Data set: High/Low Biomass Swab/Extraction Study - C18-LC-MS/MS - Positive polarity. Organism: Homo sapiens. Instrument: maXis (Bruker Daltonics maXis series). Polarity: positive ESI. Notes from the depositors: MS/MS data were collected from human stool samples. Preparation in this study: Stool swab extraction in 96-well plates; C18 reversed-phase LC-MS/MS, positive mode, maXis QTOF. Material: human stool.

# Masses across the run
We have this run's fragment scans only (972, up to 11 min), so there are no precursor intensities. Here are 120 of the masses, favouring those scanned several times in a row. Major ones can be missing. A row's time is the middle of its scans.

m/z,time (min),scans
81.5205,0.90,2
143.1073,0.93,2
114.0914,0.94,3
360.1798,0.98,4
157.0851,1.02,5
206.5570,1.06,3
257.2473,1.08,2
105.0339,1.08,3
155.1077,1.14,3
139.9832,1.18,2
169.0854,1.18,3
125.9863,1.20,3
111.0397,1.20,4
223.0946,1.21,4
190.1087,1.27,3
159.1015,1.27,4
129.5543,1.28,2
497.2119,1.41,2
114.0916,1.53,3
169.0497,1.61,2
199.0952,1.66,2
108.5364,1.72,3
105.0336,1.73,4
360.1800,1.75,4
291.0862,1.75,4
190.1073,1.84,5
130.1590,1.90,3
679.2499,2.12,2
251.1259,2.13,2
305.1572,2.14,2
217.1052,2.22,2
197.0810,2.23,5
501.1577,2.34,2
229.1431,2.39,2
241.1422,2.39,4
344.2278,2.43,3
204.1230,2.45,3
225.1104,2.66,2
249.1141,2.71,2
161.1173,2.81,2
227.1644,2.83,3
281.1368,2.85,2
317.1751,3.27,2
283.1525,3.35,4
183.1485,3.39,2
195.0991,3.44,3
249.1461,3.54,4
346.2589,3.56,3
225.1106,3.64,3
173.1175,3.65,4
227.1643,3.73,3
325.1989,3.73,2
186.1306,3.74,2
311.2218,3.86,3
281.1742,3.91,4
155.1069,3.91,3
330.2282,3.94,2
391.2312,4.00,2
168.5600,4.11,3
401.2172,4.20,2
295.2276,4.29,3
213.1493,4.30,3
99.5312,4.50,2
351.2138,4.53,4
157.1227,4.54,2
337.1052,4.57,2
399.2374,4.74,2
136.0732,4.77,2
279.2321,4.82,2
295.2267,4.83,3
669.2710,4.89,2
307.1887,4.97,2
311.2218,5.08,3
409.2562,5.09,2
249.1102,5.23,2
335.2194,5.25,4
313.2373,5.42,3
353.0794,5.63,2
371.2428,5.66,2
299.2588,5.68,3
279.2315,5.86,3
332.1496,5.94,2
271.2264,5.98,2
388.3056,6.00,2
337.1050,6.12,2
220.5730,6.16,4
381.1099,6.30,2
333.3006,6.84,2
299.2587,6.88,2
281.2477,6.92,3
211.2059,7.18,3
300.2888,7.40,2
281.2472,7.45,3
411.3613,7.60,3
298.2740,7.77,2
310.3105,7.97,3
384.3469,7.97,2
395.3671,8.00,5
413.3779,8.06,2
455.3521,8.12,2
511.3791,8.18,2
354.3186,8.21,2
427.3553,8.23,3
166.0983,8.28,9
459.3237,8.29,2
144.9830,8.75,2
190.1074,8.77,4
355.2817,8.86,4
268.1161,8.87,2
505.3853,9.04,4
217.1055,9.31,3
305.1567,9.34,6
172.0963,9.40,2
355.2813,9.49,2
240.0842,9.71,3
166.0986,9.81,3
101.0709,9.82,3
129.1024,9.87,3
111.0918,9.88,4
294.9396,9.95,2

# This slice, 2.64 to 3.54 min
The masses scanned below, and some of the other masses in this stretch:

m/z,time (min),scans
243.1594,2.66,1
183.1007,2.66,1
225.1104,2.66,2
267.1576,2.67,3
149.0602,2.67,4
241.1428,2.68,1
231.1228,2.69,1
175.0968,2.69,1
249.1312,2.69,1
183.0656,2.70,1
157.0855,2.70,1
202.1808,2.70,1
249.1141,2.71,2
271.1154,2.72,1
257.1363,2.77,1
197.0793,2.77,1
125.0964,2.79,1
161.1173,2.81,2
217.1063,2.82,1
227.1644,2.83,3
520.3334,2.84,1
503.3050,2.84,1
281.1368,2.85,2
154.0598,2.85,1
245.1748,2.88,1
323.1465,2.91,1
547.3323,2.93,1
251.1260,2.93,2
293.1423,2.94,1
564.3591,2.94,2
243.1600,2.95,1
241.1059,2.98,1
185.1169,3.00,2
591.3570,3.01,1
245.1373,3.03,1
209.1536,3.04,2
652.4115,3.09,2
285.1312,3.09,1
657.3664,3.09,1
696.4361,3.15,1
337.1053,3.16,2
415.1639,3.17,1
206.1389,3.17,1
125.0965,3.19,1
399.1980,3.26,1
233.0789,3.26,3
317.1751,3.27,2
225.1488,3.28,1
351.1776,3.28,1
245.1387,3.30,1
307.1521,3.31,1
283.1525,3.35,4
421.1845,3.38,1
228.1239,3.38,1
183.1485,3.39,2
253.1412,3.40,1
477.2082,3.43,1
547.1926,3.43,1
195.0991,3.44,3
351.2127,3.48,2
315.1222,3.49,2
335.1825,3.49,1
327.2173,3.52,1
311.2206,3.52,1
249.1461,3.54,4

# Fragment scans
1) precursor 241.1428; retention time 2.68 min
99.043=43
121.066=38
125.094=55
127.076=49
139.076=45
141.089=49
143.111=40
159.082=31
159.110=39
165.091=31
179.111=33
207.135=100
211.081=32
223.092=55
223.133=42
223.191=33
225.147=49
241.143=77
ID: Mass differences fit H2O to 223.133. Ion formula probably C13H21O4+. A better scan would help confirm this. Some main peaks are unassigned, so the spectrum may be mixed.

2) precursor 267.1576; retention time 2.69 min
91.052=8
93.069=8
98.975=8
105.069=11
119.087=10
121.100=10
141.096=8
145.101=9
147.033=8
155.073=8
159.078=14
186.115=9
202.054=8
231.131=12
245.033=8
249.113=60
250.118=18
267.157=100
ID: Mass differences fit C6H10O4 to 121.100.

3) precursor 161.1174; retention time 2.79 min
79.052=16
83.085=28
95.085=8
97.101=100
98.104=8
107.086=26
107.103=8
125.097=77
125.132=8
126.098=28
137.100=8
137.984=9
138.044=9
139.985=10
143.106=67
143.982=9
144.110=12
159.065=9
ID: Mass differences fit H2O to 143.106, 2 H2O to 125.097, 3 H2O to 107.086, CH2O2 + H2O to 97.101. Ion C8H17O3+, likely [M+H]+ of C8H16O3; structure open. A better scan would help confirm this.

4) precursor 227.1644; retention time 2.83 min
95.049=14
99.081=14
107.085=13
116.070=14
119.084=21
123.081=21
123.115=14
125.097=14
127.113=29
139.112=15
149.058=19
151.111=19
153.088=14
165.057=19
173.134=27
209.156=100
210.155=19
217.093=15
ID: Mass differences fit 3 H2O to 173.134. Ion formula C13H23O3+; adduct and structure open.

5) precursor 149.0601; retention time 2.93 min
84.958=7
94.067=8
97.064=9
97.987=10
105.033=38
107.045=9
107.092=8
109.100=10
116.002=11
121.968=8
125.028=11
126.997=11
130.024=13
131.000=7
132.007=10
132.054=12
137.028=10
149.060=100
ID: Ion formula probably C9H9O2+.

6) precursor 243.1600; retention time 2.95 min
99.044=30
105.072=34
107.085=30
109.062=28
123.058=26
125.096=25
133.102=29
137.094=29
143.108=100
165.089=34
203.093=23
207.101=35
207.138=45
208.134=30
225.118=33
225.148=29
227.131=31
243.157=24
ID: Mass differences fit H2O to 225.148, 2 H2O to 207.138. Ion formula probably C13H23O4+. Some main peaks are unassigned, so the spectrum may be mixed.

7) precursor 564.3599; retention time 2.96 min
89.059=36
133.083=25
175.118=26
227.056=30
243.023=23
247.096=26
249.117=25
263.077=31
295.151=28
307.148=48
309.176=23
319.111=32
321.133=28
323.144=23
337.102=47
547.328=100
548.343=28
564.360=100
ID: Ion formula probably C24H54NO13+. A better scan would help confirm this.

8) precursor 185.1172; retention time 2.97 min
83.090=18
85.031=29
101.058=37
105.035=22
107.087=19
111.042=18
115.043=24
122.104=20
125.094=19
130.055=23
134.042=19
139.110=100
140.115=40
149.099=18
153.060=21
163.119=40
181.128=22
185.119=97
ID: Ion formula C10H17O3+; adduct and structure open. Some main peaks are unassigned, so the spectrum may be mixed.

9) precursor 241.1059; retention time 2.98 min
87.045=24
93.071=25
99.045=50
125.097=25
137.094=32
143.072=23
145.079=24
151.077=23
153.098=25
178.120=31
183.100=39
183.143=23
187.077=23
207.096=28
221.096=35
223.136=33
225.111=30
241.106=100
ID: Ion formula probably C10H18NaO5+. Another ion of the same compound would help confirm this.

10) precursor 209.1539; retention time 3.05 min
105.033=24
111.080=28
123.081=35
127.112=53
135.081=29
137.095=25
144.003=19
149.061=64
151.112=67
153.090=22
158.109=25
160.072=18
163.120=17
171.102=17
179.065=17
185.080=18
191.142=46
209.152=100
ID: Mass differences fit H2O to 191.142, C4H8 to 153.090. Ion formula C13H21O2+; adduct and structure open.

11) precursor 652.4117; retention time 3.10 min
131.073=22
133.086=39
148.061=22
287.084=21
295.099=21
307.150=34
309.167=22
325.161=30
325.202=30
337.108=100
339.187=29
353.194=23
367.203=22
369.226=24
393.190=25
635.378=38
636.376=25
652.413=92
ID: Ion formula probably C28H62NO15+. A better scan would help confirm this.

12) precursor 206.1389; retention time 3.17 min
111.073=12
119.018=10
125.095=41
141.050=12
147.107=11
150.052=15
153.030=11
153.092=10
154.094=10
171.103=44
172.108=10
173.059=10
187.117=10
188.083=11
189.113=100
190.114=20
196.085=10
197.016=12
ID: Mass differences fit NH3 to 189.113, H2O + NH3 to 171.103. Ion formula probably C9H20NO4+.

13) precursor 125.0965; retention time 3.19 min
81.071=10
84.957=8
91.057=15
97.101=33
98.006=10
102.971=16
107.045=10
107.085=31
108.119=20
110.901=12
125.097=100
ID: Mass differences fit H2O to 107.085, CO to 97.101. Ion C8H13O+, likely [M+H]+ of C8H12O; structure open.

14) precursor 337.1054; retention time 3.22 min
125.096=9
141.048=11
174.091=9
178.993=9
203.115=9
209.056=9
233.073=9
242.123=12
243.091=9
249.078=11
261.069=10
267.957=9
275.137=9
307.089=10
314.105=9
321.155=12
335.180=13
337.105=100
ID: Ion formula probably C18H18NaO5+. A better scan would help confirm this.

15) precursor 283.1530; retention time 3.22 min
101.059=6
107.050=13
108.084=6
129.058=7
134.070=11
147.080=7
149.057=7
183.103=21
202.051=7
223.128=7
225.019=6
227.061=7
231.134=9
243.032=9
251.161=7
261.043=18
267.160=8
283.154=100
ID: Ion formula probably C15H23O5+. A better scan would help confirm this.

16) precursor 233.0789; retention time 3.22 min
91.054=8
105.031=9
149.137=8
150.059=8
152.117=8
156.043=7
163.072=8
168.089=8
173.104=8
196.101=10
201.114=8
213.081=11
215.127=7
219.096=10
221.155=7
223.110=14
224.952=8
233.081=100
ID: Ion formula probably C11H14NaO4+. Another ion of the same compound would help confirm this.

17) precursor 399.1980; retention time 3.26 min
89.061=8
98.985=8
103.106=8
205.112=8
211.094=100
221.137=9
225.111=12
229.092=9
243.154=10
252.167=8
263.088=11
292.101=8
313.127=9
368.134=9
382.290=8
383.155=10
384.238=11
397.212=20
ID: Ion formula probably C18H32NaO8+. Another ion of the same compound would help confirm this.

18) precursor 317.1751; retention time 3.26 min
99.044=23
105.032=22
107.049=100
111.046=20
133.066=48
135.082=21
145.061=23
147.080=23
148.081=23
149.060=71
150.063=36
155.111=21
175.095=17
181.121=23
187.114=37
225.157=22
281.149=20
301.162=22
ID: Ion C19H25O4+, likely [M+H]+ of C19H24O4; structure open. Some main peaks are unassigned, so the spectrum may be mixed.

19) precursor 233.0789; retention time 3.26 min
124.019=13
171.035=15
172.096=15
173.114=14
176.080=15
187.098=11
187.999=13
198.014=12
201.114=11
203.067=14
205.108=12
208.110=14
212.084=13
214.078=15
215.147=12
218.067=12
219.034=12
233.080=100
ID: Mass differences fit CH2O to 203.067. Ion formula probably C11H14NaO4+. Another ion of the same compound would help confirm this. Some main peaks are unassigned, so the spectrum may be mixed.

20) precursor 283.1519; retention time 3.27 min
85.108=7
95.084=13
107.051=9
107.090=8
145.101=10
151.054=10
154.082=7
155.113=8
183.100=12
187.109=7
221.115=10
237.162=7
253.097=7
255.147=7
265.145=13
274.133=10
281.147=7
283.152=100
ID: Ion formula probably C15H23O5+. A better scan would help confirm this.

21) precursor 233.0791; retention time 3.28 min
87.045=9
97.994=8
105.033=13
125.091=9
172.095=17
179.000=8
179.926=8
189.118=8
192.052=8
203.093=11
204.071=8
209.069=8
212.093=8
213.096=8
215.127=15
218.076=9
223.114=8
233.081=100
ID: Ion formula probably C11H14NaO4+. Another ion of the same compound would help confirm this.

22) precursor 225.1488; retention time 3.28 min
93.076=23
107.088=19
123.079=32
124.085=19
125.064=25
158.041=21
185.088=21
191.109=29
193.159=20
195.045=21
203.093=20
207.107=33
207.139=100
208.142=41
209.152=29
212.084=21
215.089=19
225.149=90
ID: Mass differences fit H2O to 207.139. Ion formula probably C13H21O3+. Some main peaks are unassigned, so the spectrum may be mixed.

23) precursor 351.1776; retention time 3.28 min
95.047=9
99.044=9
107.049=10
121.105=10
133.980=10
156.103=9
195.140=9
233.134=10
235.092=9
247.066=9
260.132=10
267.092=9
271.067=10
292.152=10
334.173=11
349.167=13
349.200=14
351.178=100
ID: Ion formula probably C17H28NaO6+. This spectrum alone may not be enough to confirm it.

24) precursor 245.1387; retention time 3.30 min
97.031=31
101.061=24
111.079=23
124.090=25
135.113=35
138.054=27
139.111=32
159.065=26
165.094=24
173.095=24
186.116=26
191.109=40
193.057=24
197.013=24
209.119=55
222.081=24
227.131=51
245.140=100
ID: Ion formula probably C12H21O5+. A better scan would help confirm this. Some main peaks are unassigned, so the spectrum may be mixed.

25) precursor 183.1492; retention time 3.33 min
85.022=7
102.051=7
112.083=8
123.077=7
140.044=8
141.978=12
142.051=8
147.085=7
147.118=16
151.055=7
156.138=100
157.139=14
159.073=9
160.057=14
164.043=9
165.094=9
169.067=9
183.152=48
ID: Mass differences fit HCN to 156.138. Ion C10H19N2O+, likely [M+H]+ of C10H18N2O; structure open. A better scan would help confirm this.

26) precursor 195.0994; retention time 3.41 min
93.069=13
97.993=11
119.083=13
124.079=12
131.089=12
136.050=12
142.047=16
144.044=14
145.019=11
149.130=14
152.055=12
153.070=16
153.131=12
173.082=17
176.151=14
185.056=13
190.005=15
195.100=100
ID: Ion formula C9H16NaO3+; adduct and structure open. Another ion of the same compound would help confirm this. Some main peaks are unassigned, so the spectrum may be mixed.

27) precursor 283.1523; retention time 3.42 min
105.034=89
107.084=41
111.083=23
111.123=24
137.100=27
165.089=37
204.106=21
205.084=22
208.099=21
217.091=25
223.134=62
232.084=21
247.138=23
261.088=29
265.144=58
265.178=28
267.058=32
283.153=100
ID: Ion formula probably C15H23O5+. A better scan would help confirm this. Some main peaks are unassigned, so the spectrum may be mixed.

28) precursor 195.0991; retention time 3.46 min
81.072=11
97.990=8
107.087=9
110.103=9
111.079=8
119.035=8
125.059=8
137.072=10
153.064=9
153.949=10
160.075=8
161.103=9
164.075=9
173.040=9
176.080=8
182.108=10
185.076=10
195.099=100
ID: Ion formula C9H16NaO3+; adduct and structure open. Another ion of the same compound would help confirm this.

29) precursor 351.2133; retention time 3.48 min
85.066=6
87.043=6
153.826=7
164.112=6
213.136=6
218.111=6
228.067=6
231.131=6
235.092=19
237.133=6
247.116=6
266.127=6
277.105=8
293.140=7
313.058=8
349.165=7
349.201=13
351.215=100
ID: Ion formula probably C18H32NaO5+. Another ion of the same compound would help confirm this.

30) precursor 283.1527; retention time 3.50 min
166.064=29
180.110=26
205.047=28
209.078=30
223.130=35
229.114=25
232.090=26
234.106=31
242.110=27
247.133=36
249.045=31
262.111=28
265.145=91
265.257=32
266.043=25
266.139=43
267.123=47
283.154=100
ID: Mass differences fit C2H4O2 to 223.130. Ion formula probably C15H23O5+. A better scan would help confirm this. Some main peaks are unassigned, so the spectrum may be mixed.

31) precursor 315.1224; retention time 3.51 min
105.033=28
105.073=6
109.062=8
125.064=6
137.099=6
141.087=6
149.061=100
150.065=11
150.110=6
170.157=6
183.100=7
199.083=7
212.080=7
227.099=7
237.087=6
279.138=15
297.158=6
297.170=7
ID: [M+H]+ of C18H18O5; best candidate, uncertain: Diethylene glycol dibenzoate, O=C(OCCOCCOC(=O)c1ccccc1)c1ccccc1.
Candidates for C18H18O5 [M+H]+, with the chance of each: 54% Diethylene glycol dibenzoate, O=C(OCCOCCOC(=O)c1ccccc1)c1ccccc1 | 46% other

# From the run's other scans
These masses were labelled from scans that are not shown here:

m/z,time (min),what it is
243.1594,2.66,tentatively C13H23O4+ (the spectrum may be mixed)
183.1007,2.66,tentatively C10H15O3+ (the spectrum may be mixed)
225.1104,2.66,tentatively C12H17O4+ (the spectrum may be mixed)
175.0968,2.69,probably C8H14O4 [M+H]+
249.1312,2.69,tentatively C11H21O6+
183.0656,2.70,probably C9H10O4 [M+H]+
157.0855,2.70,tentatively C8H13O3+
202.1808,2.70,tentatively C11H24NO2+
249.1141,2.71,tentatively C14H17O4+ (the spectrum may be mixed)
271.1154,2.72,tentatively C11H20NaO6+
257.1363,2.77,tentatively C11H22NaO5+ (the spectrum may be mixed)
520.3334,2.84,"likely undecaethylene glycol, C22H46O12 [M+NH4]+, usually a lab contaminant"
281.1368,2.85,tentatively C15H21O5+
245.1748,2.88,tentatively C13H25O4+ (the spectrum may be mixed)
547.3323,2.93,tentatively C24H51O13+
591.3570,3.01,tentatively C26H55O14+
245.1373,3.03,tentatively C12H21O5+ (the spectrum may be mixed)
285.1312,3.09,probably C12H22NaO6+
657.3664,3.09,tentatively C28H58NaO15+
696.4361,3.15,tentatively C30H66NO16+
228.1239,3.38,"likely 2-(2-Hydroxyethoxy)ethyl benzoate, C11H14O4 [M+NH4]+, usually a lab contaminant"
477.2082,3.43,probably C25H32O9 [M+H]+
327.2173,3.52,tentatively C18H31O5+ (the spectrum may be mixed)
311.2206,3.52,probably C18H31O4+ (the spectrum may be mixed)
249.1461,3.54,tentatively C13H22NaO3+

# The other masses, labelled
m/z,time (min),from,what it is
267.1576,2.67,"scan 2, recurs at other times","not assigned (perhaps background, or a peak's tail)"
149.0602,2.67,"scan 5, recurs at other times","tentatively C9H9O2+ (perhaps background, or a peak's tail)"
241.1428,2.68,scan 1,tentatively C13H21O4+ (the spectrum may be mixed)
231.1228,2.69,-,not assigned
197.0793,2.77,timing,probably [M+Na]+ of the molecule that gives 175.0968 (C8H14O4)
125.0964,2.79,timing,probably [M+H-2H2O]+ of the molecule that gives 161.1173 (C8H16O3)
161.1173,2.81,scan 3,probably C8H16O3 [M+H]+
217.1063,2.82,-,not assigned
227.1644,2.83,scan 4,probably C13H23O3+
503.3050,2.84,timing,"probably [M+H]+ of the molecule that gives 520.3334 (likely undecaethylene glycol), usually a lab contaminant"
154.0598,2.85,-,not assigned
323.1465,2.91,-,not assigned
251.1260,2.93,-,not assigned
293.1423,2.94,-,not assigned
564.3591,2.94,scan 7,tentatively C24H54NO13+
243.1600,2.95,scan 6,tentatively C13H23O4+ (the spectrum may be mixed)
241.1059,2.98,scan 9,tentatively C10H18NaO5+
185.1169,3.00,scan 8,probably C10H17O3+ (the spectrum may be mixed)
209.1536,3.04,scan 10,probably C13H21O2+
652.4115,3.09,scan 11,tentatively C28H62NO15+
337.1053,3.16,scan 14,tentatively C18H18NaO5+
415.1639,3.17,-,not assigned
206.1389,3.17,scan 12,tentatively C9H20NO4+
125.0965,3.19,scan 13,probably C8H12O [M+H]+
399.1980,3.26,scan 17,tentatively C18H32NaO8+
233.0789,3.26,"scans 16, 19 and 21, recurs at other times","tentatively C11H14NaO4+ (perhaps background, or a peak's tail)"
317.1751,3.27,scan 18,probably C19H24O4 [M+H]+ (the spectrum may be mixed)
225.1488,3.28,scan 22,tentatively C13H21O3+ (the spectrum may be mixed)
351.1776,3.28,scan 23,tentatively C17H28NaO6+
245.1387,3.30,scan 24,tentatively C12H21O5+ (the spectrum may be mixed)
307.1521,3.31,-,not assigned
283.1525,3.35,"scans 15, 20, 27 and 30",tentatively C15H23O5+
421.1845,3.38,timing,"probably [2M+H]+ of the molecule that gives 228.1239 (likely 2-(2-Hydroxyethoxy)ethyl benzoate), usually a lab contaminant"
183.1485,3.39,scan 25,probably C10H18N2O [M+H]+
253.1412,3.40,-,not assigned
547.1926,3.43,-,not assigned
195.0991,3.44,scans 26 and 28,probably C9H16NaO3+ (the spectrum may be mixed)
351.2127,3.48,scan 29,tentatively C18H32NaO5+
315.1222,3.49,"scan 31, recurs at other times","tentatively Diethylene glycol dibenzoate, C18H18O5 [M+H]+, usually a lab contaminant (perhaps background, or a peak's tail)"
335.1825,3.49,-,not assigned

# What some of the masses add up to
- At 2.69 min, 2 masses probably come from one molecule, C8H14O4: 175.0968 [M+H]+ and 197.0793 [M+Na]+.
- At 2.81 min, 2 masses probably come from one molecule, C8H16O3: 161.1173 [M+H]+ and 125.0964 [M+H-2H2O]+.
- At 2.84 min, 2 masses probably come from one molecule, likely undecaethylene glycol (C22H46O12), usually a lab contaminant: 520.3334 [M+NH4]+ and 503.3050 [M+H]+.
- At 3.38 min, 2 masses probably come from one molecule, likely 2-(2-Hydroxyethoxy)ethyl benzoate (C11H14O4), usually a lab contaminant: 228.1239 [M+NH4]+ and 421.1845 [2M+H]+.